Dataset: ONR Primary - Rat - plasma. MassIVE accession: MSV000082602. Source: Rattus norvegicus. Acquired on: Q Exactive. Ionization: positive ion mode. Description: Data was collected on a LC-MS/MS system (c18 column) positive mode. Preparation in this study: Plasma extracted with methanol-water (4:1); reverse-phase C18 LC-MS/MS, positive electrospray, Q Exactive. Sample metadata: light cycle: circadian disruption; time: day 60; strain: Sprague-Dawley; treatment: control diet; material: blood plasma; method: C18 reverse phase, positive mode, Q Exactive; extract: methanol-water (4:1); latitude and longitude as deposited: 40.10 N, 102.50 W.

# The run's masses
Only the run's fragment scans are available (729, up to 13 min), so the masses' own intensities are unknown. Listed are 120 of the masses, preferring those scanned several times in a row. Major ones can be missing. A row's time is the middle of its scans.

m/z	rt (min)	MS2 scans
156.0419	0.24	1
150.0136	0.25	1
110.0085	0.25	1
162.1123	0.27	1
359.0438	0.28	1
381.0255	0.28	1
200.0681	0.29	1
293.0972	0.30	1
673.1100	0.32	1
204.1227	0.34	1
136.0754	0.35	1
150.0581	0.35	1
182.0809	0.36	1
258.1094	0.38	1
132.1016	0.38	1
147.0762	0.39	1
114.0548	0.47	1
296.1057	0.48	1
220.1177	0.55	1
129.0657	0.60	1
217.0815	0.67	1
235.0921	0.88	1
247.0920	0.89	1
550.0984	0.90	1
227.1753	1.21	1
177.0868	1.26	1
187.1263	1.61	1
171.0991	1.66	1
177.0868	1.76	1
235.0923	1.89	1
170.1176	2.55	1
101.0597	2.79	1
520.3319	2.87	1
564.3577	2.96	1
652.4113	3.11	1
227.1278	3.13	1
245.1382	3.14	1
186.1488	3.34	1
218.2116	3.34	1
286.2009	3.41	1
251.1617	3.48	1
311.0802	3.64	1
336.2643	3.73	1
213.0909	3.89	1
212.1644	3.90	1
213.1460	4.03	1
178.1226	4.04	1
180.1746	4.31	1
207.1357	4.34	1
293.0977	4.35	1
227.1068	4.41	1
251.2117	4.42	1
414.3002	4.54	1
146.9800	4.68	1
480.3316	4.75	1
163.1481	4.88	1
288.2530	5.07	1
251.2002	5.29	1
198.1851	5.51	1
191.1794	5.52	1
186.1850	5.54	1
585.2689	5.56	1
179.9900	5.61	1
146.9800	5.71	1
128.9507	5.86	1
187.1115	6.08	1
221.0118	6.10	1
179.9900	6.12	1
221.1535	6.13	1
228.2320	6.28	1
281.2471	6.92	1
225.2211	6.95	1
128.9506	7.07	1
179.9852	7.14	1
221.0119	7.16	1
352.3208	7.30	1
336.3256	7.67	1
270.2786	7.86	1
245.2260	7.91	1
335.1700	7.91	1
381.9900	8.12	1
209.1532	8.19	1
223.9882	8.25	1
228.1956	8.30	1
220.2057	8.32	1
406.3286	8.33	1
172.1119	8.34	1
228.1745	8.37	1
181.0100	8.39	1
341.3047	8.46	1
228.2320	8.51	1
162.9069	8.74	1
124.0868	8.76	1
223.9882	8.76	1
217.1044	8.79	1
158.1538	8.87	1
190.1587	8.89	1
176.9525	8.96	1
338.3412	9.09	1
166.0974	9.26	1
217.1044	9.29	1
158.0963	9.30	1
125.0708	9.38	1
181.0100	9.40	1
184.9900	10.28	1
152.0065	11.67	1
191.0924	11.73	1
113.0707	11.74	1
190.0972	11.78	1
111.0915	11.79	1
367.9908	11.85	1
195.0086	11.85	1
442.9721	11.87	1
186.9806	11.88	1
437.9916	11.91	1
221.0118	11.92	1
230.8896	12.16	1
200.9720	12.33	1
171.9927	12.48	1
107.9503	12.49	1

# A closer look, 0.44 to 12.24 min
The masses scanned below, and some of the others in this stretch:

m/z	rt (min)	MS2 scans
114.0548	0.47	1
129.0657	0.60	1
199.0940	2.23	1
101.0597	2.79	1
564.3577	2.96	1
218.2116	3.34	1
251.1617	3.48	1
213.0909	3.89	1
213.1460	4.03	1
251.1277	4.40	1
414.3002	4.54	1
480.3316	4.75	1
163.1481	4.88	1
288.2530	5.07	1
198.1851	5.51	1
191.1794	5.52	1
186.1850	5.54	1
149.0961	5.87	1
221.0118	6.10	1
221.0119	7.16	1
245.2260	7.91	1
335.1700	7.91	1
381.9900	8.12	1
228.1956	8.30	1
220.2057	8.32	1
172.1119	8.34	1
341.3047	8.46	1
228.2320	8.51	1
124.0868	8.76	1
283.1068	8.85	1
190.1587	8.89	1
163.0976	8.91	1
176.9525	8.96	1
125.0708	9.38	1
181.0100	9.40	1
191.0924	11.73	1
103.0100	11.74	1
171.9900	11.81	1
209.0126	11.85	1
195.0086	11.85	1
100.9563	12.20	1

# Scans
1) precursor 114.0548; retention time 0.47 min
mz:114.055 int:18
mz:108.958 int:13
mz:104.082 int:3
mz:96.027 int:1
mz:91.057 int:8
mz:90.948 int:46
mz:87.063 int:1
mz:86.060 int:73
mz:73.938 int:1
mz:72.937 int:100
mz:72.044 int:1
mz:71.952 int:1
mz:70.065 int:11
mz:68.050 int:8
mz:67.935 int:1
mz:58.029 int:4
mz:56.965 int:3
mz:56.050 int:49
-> Ion formula C5H8NO2+; adduct and structure open.

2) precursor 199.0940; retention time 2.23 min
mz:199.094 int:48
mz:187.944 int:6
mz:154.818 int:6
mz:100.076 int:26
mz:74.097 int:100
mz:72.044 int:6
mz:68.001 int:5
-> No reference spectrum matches. No confident formula.

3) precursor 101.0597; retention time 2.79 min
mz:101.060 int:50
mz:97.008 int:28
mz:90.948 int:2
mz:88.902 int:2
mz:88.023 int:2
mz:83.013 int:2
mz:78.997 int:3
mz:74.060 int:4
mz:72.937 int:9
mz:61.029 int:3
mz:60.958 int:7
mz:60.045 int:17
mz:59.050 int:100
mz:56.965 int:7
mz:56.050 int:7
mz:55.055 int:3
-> Ion C5H9O2+, likely [M+H]+ of C5H8O2; structure open. (p = 0.81).
Peak formulas, by exact mass: m/z 101.060 C5H9O2+ (precursor); m/z 59.050 C3H7O+ loss of C2H2O
Ranked candidates: Acetylacetone, CC(=O)CC(C)=O as [M+H]+ 0.37; 3-hydroxyisovaleric acid, CC(C)(O)CC(=O)O as [M+H-H2O]+ 0.04; Isopropenyl acetate, C=C(C)OC(C)=O as [M+H]+ 0.04; something else 0.55

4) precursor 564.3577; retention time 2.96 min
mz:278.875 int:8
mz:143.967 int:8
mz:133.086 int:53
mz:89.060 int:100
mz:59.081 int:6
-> [M+NH4]+ of C24H50O13, probably dodecaethylene glycol, OCCOCCOCCOCCOCCOCCOCCOCCOCCOCCOCCOCCO. (p = 0.77). Class: Organooxygen compounds.
Peak formulas, by exact mass: m/z 133.086 C6H13O3+ from *CCOCCOCCO; m/z 89.060 C4H9O2+ from *CCOCCO
Ranked candidates for C24H50O13 [M+NH4]+: dodecaethylene glycol, OCCOCCOCCOCCOCCOCCOCCOCCOCCOCCOCCOCCO 0.77; OCCOCCOCCOCCOCCOCCCCOCCOCCOCCOCCOCCOO 0.03; something else 0.20

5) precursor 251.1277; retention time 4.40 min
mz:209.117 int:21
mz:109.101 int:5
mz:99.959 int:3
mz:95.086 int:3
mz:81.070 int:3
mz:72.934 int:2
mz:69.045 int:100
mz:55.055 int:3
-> Ion formula C14H19O4+; adduct and structure open. A better scan would help confirm this. Much of the strong signal is not assigned to this ion.

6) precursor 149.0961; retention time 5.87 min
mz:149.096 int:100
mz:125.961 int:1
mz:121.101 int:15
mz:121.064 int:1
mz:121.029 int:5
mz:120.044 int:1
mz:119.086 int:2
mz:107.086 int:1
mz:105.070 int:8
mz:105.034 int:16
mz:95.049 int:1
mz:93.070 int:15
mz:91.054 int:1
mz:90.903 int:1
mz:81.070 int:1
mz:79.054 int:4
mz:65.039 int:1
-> Ion C10H13O+, likely [M+H]+ of C10H12O; structure open. (p = 0.71).
Peak formulas, by exact mass: m/z 149.096 C10H13O+ (precursor); m/z 121.101 C9H13+ loss of CO; m/z 121.064 C8H9O+ loss of C2H4; m/z 119.086 C9H11+ loss of CH2O; m/z 107.086 C8H11+ loss of C2H2O; m/z 105.070 C8H9+ loss of C2H4O; m/z 105.034 C7H5O+ loss of C3H8; m/z 95.049 C6H7O+ loss of C4H6; m/z 93.070 C7H9+ loss of C3H4O; m/z 91.054 C7H7+ loss of C3H6O; m/z 81.070 C6H9+ loss of C4H4O; m/z 79.054 C6H7+ loss of C4H6O
Ranked candidates for C10H12O [M+H]+: Mesitaldehyde, Cc1cc(C)c(C=O)c(C)c1 0.11; Cuminaldehyde, CC(C)c1ccc(C=O)cc1 0.03; 2,4,5-trimethylbenzaldehyde, Cc1cc(C)c(C=O)cc1C 0.03; something else 0.83

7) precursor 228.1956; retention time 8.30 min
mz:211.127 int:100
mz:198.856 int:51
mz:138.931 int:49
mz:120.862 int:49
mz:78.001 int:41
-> Ion formula C13H26NO2+; adduct and structure open.

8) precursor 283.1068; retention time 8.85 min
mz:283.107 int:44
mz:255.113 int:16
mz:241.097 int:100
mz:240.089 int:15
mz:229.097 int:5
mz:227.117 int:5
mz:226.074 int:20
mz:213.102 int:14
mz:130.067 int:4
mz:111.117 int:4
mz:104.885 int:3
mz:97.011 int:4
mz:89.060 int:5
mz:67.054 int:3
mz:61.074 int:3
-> Ion C16H15N2O3+, likely [M+H]+ of C16H14N2O3; structure open. A better scan would help confirm this. (p = 0.71).
Peak formulas, by exact mass: m/z 283.107 C16H15N2O3+ (precursor); m/z 255.113 C15H15N2O2+ loss of CO; m/z 241.097 C14H13N2O2+ loss of C2H2O; m/z 240.089 C14H12N2O2+•; m/z 229.097 C13H13N2O2+ loss of C3H2O; m/z 227.117 C14H15N2O+ loss of C2O2; m/z 226.074 C13H10N2O2+•; m/z 213.102 C13H13N2O+ loss of C3H2O2

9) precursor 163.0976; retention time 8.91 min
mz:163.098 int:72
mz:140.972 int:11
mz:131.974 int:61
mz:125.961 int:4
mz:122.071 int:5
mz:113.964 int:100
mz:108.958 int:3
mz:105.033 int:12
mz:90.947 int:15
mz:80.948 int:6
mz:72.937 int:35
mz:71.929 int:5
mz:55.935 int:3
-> Best ion formula, uncertain: C8H11N4+. This spectrum alone may not be enough to confirm it. Much of the strong signal is not assigned to this ion.

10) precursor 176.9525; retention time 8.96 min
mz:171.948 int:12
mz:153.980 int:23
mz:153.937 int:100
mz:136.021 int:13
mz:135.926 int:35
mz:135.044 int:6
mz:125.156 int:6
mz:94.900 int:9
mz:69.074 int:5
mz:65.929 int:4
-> Reads as inorganic or metal-containing ion. (p = 0.80)

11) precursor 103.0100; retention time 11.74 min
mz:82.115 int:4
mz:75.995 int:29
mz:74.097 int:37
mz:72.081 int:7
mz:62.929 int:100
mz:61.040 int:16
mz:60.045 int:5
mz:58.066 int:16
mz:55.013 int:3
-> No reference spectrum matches. No confident formula.

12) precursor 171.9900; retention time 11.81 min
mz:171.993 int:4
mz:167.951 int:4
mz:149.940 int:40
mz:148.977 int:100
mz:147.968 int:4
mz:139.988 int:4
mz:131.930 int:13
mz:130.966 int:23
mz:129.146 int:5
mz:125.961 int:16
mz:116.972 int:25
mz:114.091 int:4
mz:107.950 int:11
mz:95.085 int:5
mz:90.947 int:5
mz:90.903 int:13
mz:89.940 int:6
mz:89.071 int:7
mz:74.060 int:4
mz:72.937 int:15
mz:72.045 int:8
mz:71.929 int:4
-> Reads as inorganic or metal-containing ion. (p = 0.80)

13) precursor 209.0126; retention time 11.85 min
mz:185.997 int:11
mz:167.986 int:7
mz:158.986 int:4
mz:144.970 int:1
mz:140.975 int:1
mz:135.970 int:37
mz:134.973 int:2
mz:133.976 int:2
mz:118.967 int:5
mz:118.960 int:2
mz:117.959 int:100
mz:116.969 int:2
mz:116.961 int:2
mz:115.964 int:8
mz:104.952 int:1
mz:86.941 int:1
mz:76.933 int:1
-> Reads as inorganic or metal-containing ion. (p = 0.80)

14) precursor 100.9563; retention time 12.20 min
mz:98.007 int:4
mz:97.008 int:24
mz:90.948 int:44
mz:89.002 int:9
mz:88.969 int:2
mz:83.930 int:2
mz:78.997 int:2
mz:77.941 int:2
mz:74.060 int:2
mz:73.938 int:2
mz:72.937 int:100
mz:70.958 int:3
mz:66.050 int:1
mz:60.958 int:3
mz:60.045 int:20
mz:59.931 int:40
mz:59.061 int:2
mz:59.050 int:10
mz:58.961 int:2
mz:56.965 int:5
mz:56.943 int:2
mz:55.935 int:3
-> Reads as inorganic or metal-containing ion. (p = 0.80)

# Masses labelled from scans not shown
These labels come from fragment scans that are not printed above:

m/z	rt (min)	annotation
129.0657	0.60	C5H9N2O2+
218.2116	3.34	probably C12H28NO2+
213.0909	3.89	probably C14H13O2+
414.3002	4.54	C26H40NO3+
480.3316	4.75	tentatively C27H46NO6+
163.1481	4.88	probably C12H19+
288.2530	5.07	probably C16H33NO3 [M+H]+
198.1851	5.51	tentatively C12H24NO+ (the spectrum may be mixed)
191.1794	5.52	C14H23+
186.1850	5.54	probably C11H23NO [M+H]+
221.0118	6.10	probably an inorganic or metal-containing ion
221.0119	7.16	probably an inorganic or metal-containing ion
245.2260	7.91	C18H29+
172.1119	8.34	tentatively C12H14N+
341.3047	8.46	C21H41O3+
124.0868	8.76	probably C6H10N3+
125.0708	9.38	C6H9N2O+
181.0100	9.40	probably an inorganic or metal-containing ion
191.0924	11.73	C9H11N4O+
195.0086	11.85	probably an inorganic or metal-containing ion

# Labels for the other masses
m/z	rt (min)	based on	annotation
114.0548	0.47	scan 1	probably C5H8NO2+
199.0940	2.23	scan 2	unlabelled
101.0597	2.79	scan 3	probably C5H8O2 [M+H]+
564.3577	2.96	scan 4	likely dodecaethylene glycol, C24H50O13 [M+NH4]+, usually a lab contaminant
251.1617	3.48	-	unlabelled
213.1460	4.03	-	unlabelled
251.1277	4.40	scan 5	probably C14H19O4+ (the spectrum may be mixed)
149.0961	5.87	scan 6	probably C10H12O [M+H]+
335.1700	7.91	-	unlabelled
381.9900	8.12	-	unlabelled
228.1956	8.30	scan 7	probably C13H26NO2+
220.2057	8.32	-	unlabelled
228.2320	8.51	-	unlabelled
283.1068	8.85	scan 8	probably C16H14N2O3 [M+H]+
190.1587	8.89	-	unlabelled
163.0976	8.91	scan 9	tentatively C8H11N4+ (the spectrum may be mixed)
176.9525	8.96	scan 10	probably an inorganic or metal-containing ion
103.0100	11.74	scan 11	unlabelled
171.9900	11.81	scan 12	probably an inorganic or metal-containing ion
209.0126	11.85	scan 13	probably an inorganic or metal-containing ion
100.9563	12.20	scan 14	probably an inorganic or metal-containing ion